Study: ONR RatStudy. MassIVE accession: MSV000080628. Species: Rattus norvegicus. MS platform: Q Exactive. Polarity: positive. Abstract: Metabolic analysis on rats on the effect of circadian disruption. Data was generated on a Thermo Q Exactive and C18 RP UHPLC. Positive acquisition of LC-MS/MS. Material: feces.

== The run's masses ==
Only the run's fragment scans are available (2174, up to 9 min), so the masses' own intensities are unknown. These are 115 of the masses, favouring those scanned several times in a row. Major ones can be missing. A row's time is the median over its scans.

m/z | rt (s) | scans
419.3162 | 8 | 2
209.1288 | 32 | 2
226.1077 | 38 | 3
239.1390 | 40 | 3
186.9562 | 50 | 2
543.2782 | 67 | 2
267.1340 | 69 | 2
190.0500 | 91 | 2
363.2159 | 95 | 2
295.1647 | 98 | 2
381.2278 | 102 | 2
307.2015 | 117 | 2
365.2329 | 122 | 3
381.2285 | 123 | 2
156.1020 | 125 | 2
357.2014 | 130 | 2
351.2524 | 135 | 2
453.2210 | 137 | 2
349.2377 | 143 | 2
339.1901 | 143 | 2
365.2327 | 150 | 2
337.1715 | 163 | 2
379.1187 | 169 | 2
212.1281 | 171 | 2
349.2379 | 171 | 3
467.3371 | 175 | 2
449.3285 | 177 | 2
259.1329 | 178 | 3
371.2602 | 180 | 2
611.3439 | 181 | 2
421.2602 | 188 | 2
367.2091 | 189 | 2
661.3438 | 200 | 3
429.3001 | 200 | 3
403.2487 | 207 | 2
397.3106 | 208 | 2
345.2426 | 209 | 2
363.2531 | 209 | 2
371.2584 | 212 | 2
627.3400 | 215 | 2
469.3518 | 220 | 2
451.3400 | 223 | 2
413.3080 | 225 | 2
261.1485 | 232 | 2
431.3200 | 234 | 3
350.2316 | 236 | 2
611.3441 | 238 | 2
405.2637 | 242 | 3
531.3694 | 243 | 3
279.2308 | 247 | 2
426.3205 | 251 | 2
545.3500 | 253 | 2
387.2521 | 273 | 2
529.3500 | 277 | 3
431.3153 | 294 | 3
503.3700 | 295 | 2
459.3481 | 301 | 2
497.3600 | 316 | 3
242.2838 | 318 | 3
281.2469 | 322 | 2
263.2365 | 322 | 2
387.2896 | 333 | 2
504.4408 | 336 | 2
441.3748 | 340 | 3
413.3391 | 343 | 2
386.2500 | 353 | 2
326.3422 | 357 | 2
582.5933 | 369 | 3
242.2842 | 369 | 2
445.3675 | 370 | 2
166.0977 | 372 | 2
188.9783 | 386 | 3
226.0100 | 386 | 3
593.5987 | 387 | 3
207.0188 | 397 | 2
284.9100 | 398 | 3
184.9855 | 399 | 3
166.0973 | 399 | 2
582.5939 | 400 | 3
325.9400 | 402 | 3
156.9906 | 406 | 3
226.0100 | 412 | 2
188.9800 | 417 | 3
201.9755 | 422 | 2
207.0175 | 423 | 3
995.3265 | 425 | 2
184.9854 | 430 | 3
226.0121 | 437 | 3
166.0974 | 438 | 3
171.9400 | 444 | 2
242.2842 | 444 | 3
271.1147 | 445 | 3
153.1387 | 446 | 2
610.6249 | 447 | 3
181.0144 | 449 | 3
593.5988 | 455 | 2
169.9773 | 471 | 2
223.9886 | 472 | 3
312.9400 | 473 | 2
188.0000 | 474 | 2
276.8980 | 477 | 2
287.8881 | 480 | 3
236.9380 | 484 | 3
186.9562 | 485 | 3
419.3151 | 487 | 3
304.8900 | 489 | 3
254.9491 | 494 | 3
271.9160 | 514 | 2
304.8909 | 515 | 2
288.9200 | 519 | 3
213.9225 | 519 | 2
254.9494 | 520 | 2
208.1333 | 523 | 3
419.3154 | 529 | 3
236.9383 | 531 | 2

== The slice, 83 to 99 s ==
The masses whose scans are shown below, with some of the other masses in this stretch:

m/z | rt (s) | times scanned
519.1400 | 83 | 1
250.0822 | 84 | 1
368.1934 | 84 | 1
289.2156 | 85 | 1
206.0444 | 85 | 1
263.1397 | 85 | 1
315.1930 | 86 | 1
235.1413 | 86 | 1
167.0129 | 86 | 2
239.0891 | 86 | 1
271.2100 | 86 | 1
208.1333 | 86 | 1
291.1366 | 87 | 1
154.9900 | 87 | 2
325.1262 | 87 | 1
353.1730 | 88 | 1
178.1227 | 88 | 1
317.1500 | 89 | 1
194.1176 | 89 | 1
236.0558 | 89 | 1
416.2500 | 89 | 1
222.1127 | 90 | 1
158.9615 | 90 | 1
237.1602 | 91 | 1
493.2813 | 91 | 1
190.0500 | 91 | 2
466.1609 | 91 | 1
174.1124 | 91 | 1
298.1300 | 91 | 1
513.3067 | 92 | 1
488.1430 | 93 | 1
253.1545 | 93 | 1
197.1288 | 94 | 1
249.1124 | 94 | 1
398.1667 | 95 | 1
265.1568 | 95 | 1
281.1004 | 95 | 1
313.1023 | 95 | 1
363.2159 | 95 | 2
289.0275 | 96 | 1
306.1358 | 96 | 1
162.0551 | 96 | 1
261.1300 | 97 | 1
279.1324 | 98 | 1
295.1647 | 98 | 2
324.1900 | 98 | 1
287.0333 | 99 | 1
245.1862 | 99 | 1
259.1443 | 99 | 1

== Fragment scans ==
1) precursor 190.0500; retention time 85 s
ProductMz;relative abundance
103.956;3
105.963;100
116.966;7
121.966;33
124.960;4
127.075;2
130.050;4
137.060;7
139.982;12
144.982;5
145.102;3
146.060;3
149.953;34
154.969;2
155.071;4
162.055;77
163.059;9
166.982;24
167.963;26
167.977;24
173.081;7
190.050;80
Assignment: Composition C10H8NO3+; not identified further. This scan alone may not settle the call. Some main peaks are unassigned, so the spectrum may be mixed.

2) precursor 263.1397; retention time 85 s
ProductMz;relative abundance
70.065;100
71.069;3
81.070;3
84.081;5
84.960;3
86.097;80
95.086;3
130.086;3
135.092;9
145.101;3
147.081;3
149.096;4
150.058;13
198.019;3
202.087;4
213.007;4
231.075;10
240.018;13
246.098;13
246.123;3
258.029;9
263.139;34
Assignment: Likely formula C14H18N2O3 ([M+H]+, ion C14H19N2O3+). Confidence 0.73.
Assigned peaks:
70.065 C4H8N+ (C10H11NO3 lost)
84.081 C5H10N+ (C9H9NO3 lost)
86.097 C5H12N+ (C9H7NO3 lost)
135.092 C8H11N2+ (C6H8O3 lost)
149.096 C10H13O+ (C4H6N2O2 lost)
263.139 C14H19N2O3+ precursor

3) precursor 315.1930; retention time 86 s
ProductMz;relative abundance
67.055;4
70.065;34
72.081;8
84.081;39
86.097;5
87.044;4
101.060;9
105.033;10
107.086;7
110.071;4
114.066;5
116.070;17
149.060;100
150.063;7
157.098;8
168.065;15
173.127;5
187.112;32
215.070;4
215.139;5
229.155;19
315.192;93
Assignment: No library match. Tentative formulas, best first: C15H27N2O5+, score 0.11. Low-mass fragments fit 116.070 C5H10NO2+, 107.086 C8H11+, 84.081 C5H10N+, 72.081 C4H10N+, 70.065 C4H8N+.

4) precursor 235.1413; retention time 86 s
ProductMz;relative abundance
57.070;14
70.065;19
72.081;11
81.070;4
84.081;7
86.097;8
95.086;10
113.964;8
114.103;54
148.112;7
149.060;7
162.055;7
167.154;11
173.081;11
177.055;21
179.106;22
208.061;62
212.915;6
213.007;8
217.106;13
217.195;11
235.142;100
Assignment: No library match. No formula scored well. Low-mass fragments fit 167.154 C10H19N2+, 95.086 C7H11+, 86.097 C5H12N+, 84.081 C5H10N+, 81.070 C6H9+, 72.081 C4H10N+, 70.065 C4H8N+, 57.070 C4H9+.

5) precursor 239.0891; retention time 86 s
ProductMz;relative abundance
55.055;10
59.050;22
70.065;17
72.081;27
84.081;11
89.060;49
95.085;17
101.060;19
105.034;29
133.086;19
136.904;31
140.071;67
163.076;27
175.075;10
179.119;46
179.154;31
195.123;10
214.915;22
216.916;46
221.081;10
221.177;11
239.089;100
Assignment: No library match. No formula scored well. Low-mass fragments fit 95.085 C7H11+, 89.060 C4H9O2+, 84.081 C5H10N+, 72.081 C4H10N+, 70.065 C4H8N+, 59.050 C3H7O+, 55.055 C4H7+.

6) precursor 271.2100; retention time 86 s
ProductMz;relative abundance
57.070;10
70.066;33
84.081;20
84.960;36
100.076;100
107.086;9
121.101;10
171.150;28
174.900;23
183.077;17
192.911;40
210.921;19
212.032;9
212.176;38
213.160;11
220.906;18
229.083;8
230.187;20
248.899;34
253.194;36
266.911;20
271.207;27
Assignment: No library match. No formula scored well. Low-mass fragments fit 70.066 C4H8N+, 57.070 C4H9+.

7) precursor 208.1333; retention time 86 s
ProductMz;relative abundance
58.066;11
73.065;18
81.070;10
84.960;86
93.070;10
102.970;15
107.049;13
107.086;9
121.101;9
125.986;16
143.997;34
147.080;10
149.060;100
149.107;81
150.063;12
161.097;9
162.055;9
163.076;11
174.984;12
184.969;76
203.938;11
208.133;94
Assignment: Ion formula probably C12H18NO2+. This scan alone may not settle the call.

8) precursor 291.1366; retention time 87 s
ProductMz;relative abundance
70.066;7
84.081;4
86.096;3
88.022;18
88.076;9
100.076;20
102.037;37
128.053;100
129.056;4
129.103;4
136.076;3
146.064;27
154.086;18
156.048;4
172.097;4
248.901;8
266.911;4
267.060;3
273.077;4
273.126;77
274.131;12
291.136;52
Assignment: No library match. Tentative formulas, best first: C12H23N2O4S+, score 0.55. If right, neutral C12H22N2O4S, [M+H]+. If C12H23N2O4S+: peaks explained: 273.126 C12H21N2O3S+, 172.097 C8H14NO3+, 156.048 C7H10NOS+, 154.086 C8H12NO2+, 146.064 C6H12NOS+, 129.103 C6H13N2O+, 128.053 C6H10NS+, 102.037 C4H8NS+, 100.076 C5H10NO+, 88.076 C4H10NO+, 88.022 C3H6NS+, 70.066 C4H8N+. Precursor loses H2O to 273.126.

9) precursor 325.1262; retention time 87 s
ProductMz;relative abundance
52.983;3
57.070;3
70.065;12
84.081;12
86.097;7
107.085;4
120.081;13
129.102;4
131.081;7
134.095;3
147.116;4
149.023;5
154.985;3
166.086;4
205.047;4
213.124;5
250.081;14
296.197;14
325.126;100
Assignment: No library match. No formula scored well. Low-mass fragments fit 120.081 C8H10N+, 86.097 C5H12N+, 84.081 C5H10N+, 70.065 C4H8N+, 57.070 C4H9+.

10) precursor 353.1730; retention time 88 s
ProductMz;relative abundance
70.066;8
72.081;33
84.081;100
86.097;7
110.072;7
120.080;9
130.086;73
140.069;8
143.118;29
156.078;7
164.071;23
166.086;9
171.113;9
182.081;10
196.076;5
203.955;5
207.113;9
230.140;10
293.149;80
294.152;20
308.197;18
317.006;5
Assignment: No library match. No formula scored well. Low-mass fragments fit 120.080 C8H10N+, 86.097 C5H12N+, 84.081 C5H10N+, 72.081 C4H10N+, 70.066 C4H8N+.

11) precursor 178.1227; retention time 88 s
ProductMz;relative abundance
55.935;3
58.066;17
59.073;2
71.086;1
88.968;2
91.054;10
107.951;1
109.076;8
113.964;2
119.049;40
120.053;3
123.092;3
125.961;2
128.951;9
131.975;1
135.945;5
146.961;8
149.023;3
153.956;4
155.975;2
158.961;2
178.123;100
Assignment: Tentatively trimethyl(phenacyl)azanium, C[N+](C)(C)CC(=O)c1ccccc1 or a related isomer (C11H16NO, [M]+). Confidence 0.51.
Assigned peaks:
58.066 C3H8N+ (C8H8O lost)
91.054 C7H7+ (C4H9NO lost)
119.049 C8H7O+ (C3H9N lost)
178.123 C11H16NO+ precursor
Structure candidates for C11H16NO [M]+, most likely first:
trimethyl(phenacyl)azanium, C[N+](C)(C)CC(=O)c1ccccc1: 0.36
none of these: 0.64

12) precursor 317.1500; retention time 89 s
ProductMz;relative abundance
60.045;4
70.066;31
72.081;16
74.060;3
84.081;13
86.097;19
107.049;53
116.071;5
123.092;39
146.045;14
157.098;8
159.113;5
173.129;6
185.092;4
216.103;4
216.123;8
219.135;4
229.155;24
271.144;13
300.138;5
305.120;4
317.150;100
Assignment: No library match. Tentative formulas, best first: C17H21N2O4+, score 0.89. If right, neutral C17H20N2O4, [M+H]+. If C17H21N2O4+: fragment formulas: 271.144 C16H19N2O2+, 216.103 C13H14NO2+, 185.092 C8H13N2O3+, 159.113 C7H15N2O2+, 157.098 C7H13N2O2+, 146.045 C5H8NO4+, 123.092 C7H11N2+, 116.071 C5H10NO2+, 107.049 C7H7O+, 86.097 C5H12N+, 84.081 C5H10N+, 74.060 C3H8NO+, 72.081 C4H10N+, 70.066 C4H8N+, 60.045 C2H6NO+. Precursor loses CH2O2 to 271.144.

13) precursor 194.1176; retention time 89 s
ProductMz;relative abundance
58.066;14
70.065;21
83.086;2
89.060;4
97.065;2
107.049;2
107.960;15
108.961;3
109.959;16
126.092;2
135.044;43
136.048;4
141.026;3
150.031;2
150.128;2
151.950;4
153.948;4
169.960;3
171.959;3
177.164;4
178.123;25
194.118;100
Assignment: Likely formula C11H15NO2 ([M+H]+, ion C11H16NO2+). Confidence 0.85.
Assigned peaks:
58.066 C3H8N+ (C8H8O2 lost)
70.065 C4H8N+ (C7H8O2 lost)
83.086 C6H11+ (C5H5NO2 lost)
97.065 C6H9O+ (C5H7NO lost)
107.049 C7H7O+ (C4H9NO lost)
126.092 C7H12NO+ (C4H4O lost)
135.044 C8H7O2+ (C3H9N lost)
150.128 C10H16N+ (CO2 lost)
194.118 C11H16NO2+ precursor

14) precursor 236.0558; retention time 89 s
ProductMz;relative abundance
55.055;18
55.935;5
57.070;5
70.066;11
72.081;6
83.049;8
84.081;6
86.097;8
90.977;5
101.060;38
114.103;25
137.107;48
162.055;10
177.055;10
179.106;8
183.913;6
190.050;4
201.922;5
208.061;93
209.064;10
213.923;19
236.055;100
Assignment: Likely formula C11H9NO5 ([M+H]+, ion C11H10NO5+).

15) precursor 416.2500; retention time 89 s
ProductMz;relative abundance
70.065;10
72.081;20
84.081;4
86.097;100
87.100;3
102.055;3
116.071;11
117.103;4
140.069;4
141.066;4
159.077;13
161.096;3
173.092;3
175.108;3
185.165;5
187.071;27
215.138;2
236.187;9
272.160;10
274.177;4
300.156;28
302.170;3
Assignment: Ion formula probably C18H34N5O6+. Confidence 0.66.
Assigned peaks:
70.065 C4H8N+
72.081 C4H10N+
86.097 C5H12N+
116.071 C5H10NO2+
141.066 C6H9N2O2+
159.077 C6H11N2O3+
185.165 C10H21N2O+
187.071 C7H11N2O4+
236.187 C12H22N5+ (C6H12O6 lost)
272.160 C12H22N3O4+ (C6H12N2O2 lost)
274.177 C12H24N3O4+ (C6H10N2O2 lost)
300.156 C13H22N3O5+ (C5H12N2O lost)

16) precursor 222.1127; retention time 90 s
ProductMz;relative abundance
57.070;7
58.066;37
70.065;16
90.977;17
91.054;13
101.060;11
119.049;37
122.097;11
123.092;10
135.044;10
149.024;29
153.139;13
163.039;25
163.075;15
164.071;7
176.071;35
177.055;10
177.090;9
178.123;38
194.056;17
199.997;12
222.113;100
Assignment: Likely formula C12H15NO3 ([M+H]+, ion C12H16NO3+). Confidence 0.75.
Assigned peaks:
57.070 C4H9+ (C8H7NO3 lost)
58.066 C3H8N+ (C9H8O3 lost)
70.065 C4H8N+ (C8H8O3 lost)
91.054 C7H7+ (C5H9NO3 lost)
101.060 C5H9O2+ (C7H7NO lost)
119.049 C8H7O+ (C4H9NO2 lost)
122.097 C8H12N+ (C4H4O3 lost)
135.044 C8H7O2+ (C4H9NO lost)
149.024 C8H5O3+ (C4H11N lost)
163.039 C9H7O3+ (C3H9N lost)
163.075 C10H11O2+ (C2H5NO lost)
164.071 C9H10NO2+ (C3H6O lost)
176.071 C10H10NO2+ (C2H6O lost)
177.055 C10H9O3+ (C2H7N lost)
178.123 C11H16NO+ (CO2 lost)
222.113 C12H16NO3+ precursor

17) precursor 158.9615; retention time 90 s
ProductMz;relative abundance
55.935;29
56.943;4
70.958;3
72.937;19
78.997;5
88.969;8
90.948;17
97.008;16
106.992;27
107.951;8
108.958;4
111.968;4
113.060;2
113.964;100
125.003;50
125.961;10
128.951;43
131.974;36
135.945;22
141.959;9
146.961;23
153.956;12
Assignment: Likely salt cluster ion. Confidence 0.80.

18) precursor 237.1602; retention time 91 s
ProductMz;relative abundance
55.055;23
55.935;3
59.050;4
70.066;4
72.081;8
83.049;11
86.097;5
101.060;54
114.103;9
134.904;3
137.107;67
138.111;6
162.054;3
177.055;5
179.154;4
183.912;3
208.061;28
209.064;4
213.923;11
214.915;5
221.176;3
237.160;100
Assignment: Composition C13H21N2O2+; not identified further. This scan alone may not settle the call. Confidence 0.95.
Assigned peaks:
55.055 C4H7+ (C9H14N2O2 lost)
59.050 C3H7O+ (C10H14N2O lost)
70.066 C4H8N+ (C9H13NO2 lost)
72.081 C4H10N+ (C9H11NO2 lost)
83.049 C5H7O+ (C8H14N2O lost)
86.097 C5H12N+ (C8H9NO2 lost)
101.060 C5H9O2+ (C8H12N2 lost)
137.107 C8H13N2+ (C5H8O2 lost)
179.154 C11H19N2+ (C2H2O2 lost)
237.160 C13H21N2O2+ precursor

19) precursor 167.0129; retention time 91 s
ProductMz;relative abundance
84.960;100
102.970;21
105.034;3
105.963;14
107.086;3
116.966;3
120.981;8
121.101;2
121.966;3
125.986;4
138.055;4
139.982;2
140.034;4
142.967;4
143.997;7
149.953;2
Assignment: Likely inorganic or metal-containing ion. Confidence 0.80.

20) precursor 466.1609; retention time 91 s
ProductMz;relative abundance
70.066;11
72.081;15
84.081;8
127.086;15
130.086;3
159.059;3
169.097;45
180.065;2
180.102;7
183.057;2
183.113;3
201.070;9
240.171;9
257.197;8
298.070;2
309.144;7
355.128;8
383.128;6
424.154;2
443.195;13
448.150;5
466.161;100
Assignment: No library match. No formula scored well. Precursor loses H2O to 448.150. Low-mass fragments fit 84.081 C5H10N+, 72.081 C4H10N+, 70.066 C4H8N+.

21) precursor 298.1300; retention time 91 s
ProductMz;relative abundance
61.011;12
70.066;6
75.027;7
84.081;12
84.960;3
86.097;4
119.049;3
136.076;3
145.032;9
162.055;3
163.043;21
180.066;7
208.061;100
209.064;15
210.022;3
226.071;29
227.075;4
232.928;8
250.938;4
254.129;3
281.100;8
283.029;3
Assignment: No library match. Tentative formulas, best first: C14H20NO6+, score 0.18. Low-mass fragments fit 84.081 C5H10N+, 70.066 C4H8N+.

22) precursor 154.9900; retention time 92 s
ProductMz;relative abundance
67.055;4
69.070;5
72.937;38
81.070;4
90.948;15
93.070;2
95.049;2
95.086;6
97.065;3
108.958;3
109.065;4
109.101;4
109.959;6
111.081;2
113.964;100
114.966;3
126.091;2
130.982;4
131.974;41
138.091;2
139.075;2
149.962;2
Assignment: Likely inorganic or metal-containing ion. Confidence 0.80.

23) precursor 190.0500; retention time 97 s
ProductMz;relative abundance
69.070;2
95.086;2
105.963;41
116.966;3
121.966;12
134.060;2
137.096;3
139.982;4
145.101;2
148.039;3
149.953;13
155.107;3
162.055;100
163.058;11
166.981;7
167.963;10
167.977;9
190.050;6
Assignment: Likely Kynurenic acid, O=C(O)c1cc(=O)c2ccccc2[nH]1 or a close isomer (C10H7NO3, [M+H]+). Confidence 0.70. Likely class: Quinolines and derivatives.
Assigned peaks:
162.055 C9H8NO2+ (CO lost)
190.050 C10H8NO3+ precursor
Structure candidates for C10H7NO3 [M+H]+, most likely first:
Kynurenic acid, O=C(O)c1cc(=O)c2ccccc2[nH]1: 0.40
none of these: 0.60

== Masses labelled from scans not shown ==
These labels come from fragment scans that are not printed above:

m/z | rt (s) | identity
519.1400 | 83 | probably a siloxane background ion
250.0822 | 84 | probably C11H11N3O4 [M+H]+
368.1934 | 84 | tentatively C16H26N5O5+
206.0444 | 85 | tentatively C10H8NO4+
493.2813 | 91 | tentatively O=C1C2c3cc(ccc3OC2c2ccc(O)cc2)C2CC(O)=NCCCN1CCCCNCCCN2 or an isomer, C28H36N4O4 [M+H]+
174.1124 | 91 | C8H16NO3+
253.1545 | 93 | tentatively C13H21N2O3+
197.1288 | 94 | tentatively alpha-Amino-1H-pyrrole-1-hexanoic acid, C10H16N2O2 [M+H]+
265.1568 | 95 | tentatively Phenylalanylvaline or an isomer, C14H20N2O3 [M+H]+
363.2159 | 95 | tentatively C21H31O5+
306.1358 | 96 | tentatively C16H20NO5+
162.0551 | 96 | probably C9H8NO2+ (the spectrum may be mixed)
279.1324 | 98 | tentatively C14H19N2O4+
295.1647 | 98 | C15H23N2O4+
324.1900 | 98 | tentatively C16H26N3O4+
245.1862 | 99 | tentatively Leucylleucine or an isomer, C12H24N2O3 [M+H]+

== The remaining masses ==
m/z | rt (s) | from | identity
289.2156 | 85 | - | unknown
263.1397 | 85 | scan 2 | probably C14H18N2O3 [M+H]+
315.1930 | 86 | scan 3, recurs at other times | unknown (perhaps background, or a peak's tail)
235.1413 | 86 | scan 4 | unknown
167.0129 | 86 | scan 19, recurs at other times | probably an inorganic or metal-containing ion (perhaps background, or a peak's tail)
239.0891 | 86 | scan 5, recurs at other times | unknown (perhaps background, or a peak's tail)
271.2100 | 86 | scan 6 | unknown
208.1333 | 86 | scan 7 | tentatively C12H18NO2+
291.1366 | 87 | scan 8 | unknown
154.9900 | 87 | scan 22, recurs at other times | probably an inorganic or metal-containing ion (perhaps background, or a peak's tail)
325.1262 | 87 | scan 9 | unknown
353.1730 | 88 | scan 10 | unknown
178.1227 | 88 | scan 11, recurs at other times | tentatively trimethyl(phenacyl)azanium or an isomer, C11H16NO [M]+ (perhaps background, or a peak's tail)
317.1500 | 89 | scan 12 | unknown
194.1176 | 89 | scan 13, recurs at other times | probably C11H15NO2 [M+H]+ (perhaps background, or a peak's tail)
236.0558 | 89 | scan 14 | probably C11H9NO5 [M+H]+
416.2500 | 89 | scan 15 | tentatively C18H34N5O6+
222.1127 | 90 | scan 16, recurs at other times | probably C12H15NO3 [M+H]+ (perhaps background, or a peak's tail)
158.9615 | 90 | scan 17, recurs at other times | probably a salt cluster ion (perhaps background, or a peak's tail)
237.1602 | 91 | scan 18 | probably C13H21N2O2+
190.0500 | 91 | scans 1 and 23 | likely Kynurenic acid or an isomer, C10H7NO3 [M+H]+
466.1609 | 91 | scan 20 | unknown
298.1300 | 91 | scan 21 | unknown
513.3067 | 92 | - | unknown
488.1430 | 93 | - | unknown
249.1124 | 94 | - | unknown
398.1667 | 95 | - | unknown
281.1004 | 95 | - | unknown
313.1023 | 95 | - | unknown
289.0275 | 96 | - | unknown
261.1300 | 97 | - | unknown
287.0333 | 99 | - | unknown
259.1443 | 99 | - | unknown